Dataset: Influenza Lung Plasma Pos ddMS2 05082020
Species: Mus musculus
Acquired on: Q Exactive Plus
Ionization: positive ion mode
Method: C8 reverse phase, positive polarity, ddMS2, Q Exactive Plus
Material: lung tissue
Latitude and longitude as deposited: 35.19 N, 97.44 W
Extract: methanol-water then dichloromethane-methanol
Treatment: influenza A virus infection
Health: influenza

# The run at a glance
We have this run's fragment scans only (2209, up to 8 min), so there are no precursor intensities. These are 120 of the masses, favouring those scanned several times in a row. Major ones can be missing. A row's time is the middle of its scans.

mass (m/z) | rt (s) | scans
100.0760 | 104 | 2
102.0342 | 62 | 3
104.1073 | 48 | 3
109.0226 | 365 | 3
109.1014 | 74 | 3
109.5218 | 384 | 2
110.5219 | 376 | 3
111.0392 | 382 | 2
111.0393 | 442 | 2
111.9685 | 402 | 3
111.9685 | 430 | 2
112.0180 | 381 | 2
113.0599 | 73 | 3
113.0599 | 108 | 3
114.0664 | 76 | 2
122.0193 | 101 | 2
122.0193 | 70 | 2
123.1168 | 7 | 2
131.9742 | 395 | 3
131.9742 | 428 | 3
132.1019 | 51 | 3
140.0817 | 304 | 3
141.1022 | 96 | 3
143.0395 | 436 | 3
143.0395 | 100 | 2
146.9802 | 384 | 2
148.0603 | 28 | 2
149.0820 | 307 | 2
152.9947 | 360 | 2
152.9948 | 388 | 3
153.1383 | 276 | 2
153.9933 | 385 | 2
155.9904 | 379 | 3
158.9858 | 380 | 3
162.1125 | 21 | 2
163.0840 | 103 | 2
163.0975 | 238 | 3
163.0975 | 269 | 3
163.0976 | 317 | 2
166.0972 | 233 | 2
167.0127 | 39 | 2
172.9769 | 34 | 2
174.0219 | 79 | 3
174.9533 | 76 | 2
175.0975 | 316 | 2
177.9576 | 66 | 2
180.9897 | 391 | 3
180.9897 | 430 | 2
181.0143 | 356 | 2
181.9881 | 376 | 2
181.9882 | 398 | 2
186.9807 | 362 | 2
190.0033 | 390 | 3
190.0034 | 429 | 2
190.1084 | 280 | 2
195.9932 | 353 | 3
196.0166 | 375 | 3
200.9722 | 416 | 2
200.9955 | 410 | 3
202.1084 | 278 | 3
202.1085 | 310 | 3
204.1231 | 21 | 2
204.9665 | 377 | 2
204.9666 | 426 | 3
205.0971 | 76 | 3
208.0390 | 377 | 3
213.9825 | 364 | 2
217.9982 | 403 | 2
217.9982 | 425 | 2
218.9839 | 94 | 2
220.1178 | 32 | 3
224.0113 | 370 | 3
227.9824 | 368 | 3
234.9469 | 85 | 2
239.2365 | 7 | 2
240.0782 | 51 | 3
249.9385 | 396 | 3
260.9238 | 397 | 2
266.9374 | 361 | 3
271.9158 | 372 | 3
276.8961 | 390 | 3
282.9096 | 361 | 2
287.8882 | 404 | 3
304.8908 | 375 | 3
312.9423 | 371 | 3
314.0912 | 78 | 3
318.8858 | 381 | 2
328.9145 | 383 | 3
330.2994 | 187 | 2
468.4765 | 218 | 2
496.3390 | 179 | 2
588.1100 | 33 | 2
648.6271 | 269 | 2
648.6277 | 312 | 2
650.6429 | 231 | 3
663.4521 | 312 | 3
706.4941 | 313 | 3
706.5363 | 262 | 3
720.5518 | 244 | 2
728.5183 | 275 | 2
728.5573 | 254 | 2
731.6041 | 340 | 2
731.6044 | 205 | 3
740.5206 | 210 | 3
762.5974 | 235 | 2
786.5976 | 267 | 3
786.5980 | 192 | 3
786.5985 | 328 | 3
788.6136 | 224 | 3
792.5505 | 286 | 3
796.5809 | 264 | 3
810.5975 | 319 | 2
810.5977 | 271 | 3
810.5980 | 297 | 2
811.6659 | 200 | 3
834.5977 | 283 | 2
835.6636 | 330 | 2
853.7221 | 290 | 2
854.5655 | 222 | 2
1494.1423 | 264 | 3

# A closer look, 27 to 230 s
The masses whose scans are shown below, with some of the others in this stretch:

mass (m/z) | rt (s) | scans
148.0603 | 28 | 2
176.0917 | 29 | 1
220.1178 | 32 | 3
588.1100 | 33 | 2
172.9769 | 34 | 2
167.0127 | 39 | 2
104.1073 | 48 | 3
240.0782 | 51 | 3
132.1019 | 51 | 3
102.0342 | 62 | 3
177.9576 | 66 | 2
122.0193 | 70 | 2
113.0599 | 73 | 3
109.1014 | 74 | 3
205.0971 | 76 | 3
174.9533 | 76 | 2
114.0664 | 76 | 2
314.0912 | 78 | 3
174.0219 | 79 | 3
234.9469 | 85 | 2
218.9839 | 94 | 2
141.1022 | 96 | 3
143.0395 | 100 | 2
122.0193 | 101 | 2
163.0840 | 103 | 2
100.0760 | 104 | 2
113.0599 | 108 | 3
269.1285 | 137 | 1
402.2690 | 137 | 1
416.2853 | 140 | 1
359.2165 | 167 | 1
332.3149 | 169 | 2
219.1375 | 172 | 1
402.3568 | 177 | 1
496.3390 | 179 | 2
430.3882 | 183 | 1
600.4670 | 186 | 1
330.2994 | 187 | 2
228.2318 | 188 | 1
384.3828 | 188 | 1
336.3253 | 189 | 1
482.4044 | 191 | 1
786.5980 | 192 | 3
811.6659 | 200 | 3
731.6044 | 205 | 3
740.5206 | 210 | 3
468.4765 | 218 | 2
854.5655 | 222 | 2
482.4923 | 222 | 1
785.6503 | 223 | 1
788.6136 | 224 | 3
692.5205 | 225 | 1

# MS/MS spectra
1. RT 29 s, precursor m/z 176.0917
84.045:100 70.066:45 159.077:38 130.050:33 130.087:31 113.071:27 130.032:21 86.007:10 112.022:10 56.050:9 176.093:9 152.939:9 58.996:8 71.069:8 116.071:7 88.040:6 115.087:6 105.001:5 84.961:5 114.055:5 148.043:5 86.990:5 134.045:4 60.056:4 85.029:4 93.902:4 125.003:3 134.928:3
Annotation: Ion C7H14NO4+, likely [M+H]+ of C7H13NO4; structure open. Likely class: Carboxylic acids and derivatives.
Chance of each structure for C7H13NO4 [M+H]+: 0.47 Poly(gamma-ethyl L-glutamate), CCOC(=O)CCC(N)C(=O)O | 0.53 not listed
Fragment ions: 176.093 C7H14NO4+ (precursor) | 134.045 C4H8NO4+ (C3H6 lost) | 130.087 C6H12NO2+ (CH2O2 lost) | 130.050 C5H8NO3+ (C2H6O lost) | 116.071 C5H10NO2+ (C2H4O2 lost) | 114.055 C5H8NO2+ (C2H6O2 lost) | 88.040 C3H6NO2+ (C4H8O2 lost) | 84.045 C4H6NO+ (C3H8O3 lost) | 70.066 C4H8N+ (C3H6O4 lost) | 56.050 C3H6N+ (C4H8O4 lost)

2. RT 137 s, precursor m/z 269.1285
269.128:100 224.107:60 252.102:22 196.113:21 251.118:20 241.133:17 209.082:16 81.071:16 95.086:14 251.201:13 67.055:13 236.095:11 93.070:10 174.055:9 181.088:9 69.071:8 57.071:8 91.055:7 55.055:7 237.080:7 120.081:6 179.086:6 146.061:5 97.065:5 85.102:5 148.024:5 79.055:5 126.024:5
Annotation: C16H17N2O2+ fits the precursor's mass; [M+H]+ of C16H16N2O2. Structure not assigned.
Fragment ions: 269.128 C16H17N2O2+ (precursor) | 252.102 C16H14NO2+ (NH3 lost) | 251.118 C16H15N2O+ (H2O lost) | 237.080 C15H11NO2+• | 236.095 C15H12N2O+• | 224.107 C15H14NO+ (CH3NO lost) | 196.113 C14H14N+ (C2H3NO2 lost) | 179.086 C14H11+ (C2H6N2O2 lost) | 174.055 C10H8NO2+ (C6H9N lost) | 146.061 C9H8NO+ (C7H9NO lost) | 120.081 C8H10N+ (C8H7NO2 lost) | 97.065 C6H9O+ (C10H8N2O lost) | 95.086 C7H11+ (C9H6N2O2 lost) | 93.070 C7H9+ (C9H8N2O2 lost) | 91.055 C7H7+ (C9H10N2O2 lost) | 81.071 C6H9+ (C10H8N2O2 lost) | 79.055 C6H7+ (C10H10N2O2 lost) | 69.071 C5H9+ | 67.055 C5H7+ | 57.071 C4H9+ | 55.055 C4H7+

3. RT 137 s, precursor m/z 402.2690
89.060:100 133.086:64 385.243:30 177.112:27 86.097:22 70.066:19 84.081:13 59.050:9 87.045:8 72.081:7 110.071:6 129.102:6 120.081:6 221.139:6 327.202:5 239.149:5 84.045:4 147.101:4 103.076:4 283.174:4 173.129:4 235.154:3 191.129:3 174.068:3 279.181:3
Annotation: The ion is C17H40NO9+. Likely class: Organooxygen compounds.
Fragment ions: 327.202 C14H31O8+ (C3H9NO lost) | 221.139 C10H21O5+ | 177.112 C8H17O4+ | 133.086 C6H13O3+ | 89.060 C4H9O2+ | 87.045 C4H7O2+ | 59.050 C3H7O+

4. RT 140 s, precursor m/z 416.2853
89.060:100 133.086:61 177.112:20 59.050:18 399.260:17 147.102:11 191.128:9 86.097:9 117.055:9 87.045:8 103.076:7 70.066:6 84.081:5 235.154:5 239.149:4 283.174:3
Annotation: Ion C18H42NO9+, likely [M+NH4]+ of C18H38O9; structure open.
Chance of each structure for C18H38O9 [M+NH4]+: 0.13 CC(O)COC(C)COCCOCCOCCOCCOCCOCCO (in silico) | 0.05 COCCOCCOCCOCCOCCOCCOCCOCCCO | 0.05 COCCOCCOCCOCCOCCOCCOCCOCCOC | 0.03 CC(CO)OCC(C)OCCOCCOCCOCCOCCOCCO (in silico) | 0.74 not listed
Fragment ions: 399.260 C18H39O9+ (NH3 lost) | 191.128 C9H19O4+ | 177.112 C8H17O4+ | 147.102 C7H15O3+ | 133.086 C6H13O3+ | 117.055 C5H9O3+ | 103.076 C5H11O2+ | 89.060 C4H9O2+ | 87.045 C4H7O2+ | 59.050 C3H7O+

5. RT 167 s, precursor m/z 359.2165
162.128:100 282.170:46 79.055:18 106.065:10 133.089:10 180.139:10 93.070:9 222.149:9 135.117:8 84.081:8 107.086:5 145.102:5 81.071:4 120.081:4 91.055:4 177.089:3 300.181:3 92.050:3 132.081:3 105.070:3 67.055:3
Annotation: Ion C17H31N2O6+, likely [M+NH4]+ of C17H27NO6; structure open.
Fragment ions: 282.170 C15H24NO4+ (C2H7NO2 lost) | 222.149 C13H20NO2+ (C4H11NO4 lost) | 180.139 C11H18NO+ (C6H13NO5 lost) | 162.128 C11H16N+ (C6H15NO6 lost) | 145.102 C11H13+ | 135.117 C10H15+ | 120.081 C8H10N+ | 107.086 C8H11+ | 106.065 C7H8N+ | 93.070 C7H9+ | 84.081 C5H10N+ | 81.071 C6H9+ | 79.055 C6H7+

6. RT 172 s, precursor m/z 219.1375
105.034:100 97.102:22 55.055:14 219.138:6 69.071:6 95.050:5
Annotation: The ion is C14H19O2+.
Fragment ions: 219.138 C14H19O2+ (precursor) | 105.034 C7H5O+ (C7H14O lost) | 97.102 C7H13+ (C7H6O2 lost) | 95.050 C6H7O+ (C8H12O lost) | 69.071 C5H9+ (C9H10O2 lost) | 55.055 C4H7+ (C10H12O2 lost)

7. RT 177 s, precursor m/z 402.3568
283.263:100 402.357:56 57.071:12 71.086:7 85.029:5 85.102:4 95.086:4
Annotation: The ion is C23H48NO4+.
Fragment ions: 402.357 C23H48NO4+ (precursor) | 283.263 C18H35O2+ (C5H13NO2 lost) | 85.029 C4H5O2+ | 71.086 C5H11+ | 57.071 C4H9+

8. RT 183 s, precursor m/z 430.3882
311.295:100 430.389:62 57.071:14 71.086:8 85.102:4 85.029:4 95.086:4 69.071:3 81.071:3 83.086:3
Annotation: The ion is C25H52NO4+.
Fragment ions: 430.389 C25H52NO4+ (precursor) | 311.295 C20H39O2+ (C5H13NO2 lost) | 85.102 C6H13+ | 85.029 C4H5O2+ | 71.086 C5H11+ | 57.071 C4H9+

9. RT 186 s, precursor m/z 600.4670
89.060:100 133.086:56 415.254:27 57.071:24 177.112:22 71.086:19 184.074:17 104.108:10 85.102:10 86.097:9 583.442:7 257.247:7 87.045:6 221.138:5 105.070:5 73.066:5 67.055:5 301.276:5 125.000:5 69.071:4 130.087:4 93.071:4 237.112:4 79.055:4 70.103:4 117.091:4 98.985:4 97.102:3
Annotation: The ion is C30H66NO10+. Likely class: Organooxygen compounds.
Fragment ions: 583.442 C30H63O10+ (NH3 lost) | 415.254 C18H39O10+ (C12H27N lost) | 301.276 C18H37O3+ | 237.112 C13H17O4+ | 221.138 C10H21O5+ | 177.112 C8H17O4+ | 133.086 C6H13O3+ | 105.070 C8H9+ | 93.071 C7H9+ | 89.060 C4H9O2+ | 87.045 C4H7O2+ | 85.102 C6H13+ | 79.055 C6H7+ | 73.066 C4H9O+ | 71.086 C5H11+ | 69.071 C5H9+ | 67.055 C5H7+ | 57.071 C4H9+

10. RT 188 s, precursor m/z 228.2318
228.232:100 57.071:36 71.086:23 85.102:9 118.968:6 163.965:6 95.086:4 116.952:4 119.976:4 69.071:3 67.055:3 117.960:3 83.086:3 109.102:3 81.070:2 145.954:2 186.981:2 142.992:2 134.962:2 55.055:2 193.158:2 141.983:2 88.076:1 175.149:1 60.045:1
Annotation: The ion is C14H30NO+.
Fragment ions: 228.232 C14H30NO+ (precursor) | 109.102 C8H13+ | 95.086 C7H11+ | 85.102 C6H13+ (C8H17NO lost) | 83.086 C6H11+ (C8H19NO lost) | 81.070 C6H9+ | 71.086 C5H11+ (C9H19NO lost) | 69.071 C5H9+ (C9H21NO lost) | 67.055 C5H7+ | 57.071 C4H9+ (C10H21NO lost) | 55.055 C4H7+ (C10H23NO lost)

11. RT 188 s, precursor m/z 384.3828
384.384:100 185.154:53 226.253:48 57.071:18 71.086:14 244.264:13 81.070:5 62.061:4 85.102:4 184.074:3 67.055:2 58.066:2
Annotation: Ion C24H50NO2+, likely [M+H]+ of C24H49NO2; structure open.
Chance of each structure for C24H49NO2 [M+H]+: 0.13 CCCCCCCCCCCCCNCCOC(=O)CCCCCCCC (in silico) | 0.87 not listed
Fragment ions: 384.384 C24H50NO2+ (precursor) | 244.264 C15H34NO+ (C9H16O lost) | 226.253 C15H32N+ (C9H18O2 lost) | 185.154 C11H21O2+ (C13H29N lost) | 85.102 C6H13+ | 81.070 C6H9+ | 71.086 C5H11+ | 67.055 C5H7+ | 62.061 C2H8NO+ | 57.071 C4H9+

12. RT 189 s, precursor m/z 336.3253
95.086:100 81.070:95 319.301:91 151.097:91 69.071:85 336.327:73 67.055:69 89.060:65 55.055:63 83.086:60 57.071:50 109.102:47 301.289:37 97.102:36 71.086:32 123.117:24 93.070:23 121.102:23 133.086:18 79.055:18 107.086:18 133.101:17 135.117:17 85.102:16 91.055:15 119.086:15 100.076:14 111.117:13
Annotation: Best ion formula, uncertain: C22H42NO+.
Fragment ions: 336.327 C22H42NO+ (precursor) | 319.301 C22H39O+ (NH3 lost) | 301.289 C22H37+ (H2O + NH3 lost) | 135.117 C10H15+ | 133.101 C10H13+ | 123.117 C9H15+ | 121.102 C9H13+ | 119.086 C9H11+ | 111.117 C8H15+ | 109.102 C8H13+ | 107.086 C8H11+ | 100.076 C5H10NO+ | 97.102 C7H13+ | 95.086 C7H11+ | 93.070 C7H9+ | 91.055 C7H7+ | 85.102 C6H13+ | 83.086 C6H11+ | 81.070 C6H9+ | 79.055 C6H7+ | 71.086 C5H11+ | 69.071 C5H9+ | 67.055 C5H7+ | 57.071 C4H9+ | 55.055 C4H7+

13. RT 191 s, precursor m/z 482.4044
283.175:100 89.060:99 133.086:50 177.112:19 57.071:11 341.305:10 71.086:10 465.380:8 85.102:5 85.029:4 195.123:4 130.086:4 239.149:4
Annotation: Ion C25H56NO7+, likely [M+NH4]+ of C25H52O7; structure open.
Chance of each structure for C25H52O7 [M+NH4]+: 0.28 CCCCCCCCCCCCCOCCOCCOCCOCCOCCOCCO | 0.06 CCCCCCCCCCCC(C)OCCOCCOCCOCCOCCOCCO (in silico) | 0.66 not listed
Fragment ions: 465.380 C25H53O7+ (NH3 lost) | 283.175 C12H27O7+ (C13H29N lost) | 195.123 C8H19O5+ | 85.102 C6H13+ | 85.029 C4H5O2+ | 71.086 C5H11+ | 57.071 C4H9+

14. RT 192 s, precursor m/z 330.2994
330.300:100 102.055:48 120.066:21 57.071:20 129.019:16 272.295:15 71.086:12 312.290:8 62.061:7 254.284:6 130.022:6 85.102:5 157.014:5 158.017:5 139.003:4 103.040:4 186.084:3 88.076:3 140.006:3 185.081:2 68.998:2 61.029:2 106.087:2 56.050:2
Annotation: The ion is C19H40NO3+.
Fragment ions: 330.300 C19H40NO3+ (precursor) | 312.290 C19H38NO2+ (H2O lost) | 272.295 C17H38NO+ (C2H2O2 lost) | 254.284 C17H36N+ (C2H4O3 lost) | 120.066 C4H10NO3+ | 103.040 C4H7O3+ | 102.055 C4H8NO2+ | 88.076 C4H10NO+ | 85.102 C6H13+ | 71.086 C5H11+ | 62.061 C2H8NO+ | 57.071 C4H9+

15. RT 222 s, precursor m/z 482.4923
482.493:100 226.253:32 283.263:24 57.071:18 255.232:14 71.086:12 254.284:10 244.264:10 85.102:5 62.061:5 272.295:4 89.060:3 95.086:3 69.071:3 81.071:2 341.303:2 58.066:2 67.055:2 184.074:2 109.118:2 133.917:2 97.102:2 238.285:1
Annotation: The ion is C31H64NO2+.
Fragment ions: 482.493 C31H64NO2+ (precursor) | 283.263 C18H35O2+ (C13H29N lost) | 272.295 C17H38NO+ | 255.232 C16H31O2+ | 254.284 C17H36N+ | 244.264 C15H34NO+ | 226.253 C15H32N+ | 97.102 C7H13+ | 95.086 C7H11+ | 85.102 C6H13+ | 81.071 C6H9+ | 71.086 C5H11+ | 69.071 C5H9+ | 67.055 C5H7+ | 62.061 C2H8NO+ | 58.066 C3H8N+ | 57.071 C4H9+

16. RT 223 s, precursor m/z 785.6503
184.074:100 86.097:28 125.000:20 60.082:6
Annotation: Lipid: SM 40:2;O2 (C45H89N2O6P, [M+H]+).
Fragment ions: 184.074 C5H15NO4P+ | 125.000 C2H6O4P+ | 86.097 C5H12N+ | 60.082 C3H10N+

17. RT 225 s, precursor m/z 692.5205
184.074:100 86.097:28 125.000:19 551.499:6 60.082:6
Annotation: The ion is C37H75NO8P+.
Fragment ions: 184.074 C5H15NO4P+ | 125.000 C2H6O4P+ | 86.097 C5H12N+ | 60.082 C3H10N+

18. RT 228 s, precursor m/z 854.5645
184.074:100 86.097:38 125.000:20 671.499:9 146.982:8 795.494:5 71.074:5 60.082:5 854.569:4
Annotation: The ion is C48H82NNaO8P+. Likely class: Glycerophospholipids. This ion alone may not settle the call.
Fragment ions: 854.569 C48H82NNaO8P+ (precursor) | 795.494 C45H73NaO8P+ (C3H9N lost) | 146.982 C2H5NaO4P+ | 86.097 C5H12N+ | 60.082 C3H10N+

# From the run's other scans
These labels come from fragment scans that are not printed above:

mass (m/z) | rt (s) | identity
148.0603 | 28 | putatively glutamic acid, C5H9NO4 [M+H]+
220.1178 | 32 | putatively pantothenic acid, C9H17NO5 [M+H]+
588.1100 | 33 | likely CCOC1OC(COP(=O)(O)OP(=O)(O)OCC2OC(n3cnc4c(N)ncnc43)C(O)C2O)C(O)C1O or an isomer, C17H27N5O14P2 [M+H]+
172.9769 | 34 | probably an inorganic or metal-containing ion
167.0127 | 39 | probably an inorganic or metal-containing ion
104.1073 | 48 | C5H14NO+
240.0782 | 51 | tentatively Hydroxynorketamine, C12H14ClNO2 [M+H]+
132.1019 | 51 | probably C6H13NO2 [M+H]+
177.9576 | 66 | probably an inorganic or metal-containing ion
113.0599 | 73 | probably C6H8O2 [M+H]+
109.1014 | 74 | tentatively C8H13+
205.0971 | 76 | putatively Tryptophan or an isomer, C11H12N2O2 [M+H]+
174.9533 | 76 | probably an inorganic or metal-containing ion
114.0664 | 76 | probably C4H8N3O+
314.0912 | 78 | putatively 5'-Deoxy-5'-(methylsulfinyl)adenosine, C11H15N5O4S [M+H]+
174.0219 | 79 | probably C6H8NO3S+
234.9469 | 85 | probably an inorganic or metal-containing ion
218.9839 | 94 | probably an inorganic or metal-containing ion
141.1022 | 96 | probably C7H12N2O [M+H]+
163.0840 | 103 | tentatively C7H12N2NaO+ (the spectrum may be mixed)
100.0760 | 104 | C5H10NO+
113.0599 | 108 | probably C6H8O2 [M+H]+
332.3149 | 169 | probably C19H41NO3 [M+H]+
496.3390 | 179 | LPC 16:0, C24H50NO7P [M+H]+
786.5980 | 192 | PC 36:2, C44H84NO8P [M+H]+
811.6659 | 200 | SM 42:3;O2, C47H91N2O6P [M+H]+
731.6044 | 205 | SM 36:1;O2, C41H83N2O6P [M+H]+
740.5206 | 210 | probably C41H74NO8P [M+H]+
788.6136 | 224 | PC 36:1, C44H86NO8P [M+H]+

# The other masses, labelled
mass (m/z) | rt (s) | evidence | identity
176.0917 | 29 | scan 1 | probably C7H13NO4 [M+H]+
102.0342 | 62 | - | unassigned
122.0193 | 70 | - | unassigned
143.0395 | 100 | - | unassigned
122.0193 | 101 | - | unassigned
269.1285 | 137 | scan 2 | probably C16H16N2O2 [M+H]+
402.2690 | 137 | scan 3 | C17H40NO9+
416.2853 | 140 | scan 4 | probably C18H38O9 [M+NH4]+
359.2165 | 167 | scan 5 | probably C17H27NO6 [M+NH4]+
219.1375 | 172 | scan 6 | C14H19O2+
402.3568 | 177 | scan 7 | C23H48NO4+
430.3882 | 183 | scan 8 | C25H52NO4+
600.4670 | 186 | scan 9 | C30H66NO10+, in a PEG-type series, so probably a contaminant
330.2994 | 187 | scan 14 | C19H40NO3+
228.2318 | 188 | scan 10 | C14H30NO+
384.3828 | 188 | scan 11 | probably C24H49NO2 [M+H]+
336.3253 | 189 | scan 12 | tentatively C22H42NO+
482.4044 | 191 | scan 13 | probably C25H52O7 [M+NH4]+
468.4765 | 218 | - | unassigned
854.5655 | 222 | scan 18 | probably C48H82NNaO8P+
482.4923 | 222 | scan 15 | C31H64NO2+
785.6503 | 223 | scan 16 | SM 40:2;O2, C45H89N2O6P [M+H]+
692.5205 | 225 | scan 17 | C37H75NO8P+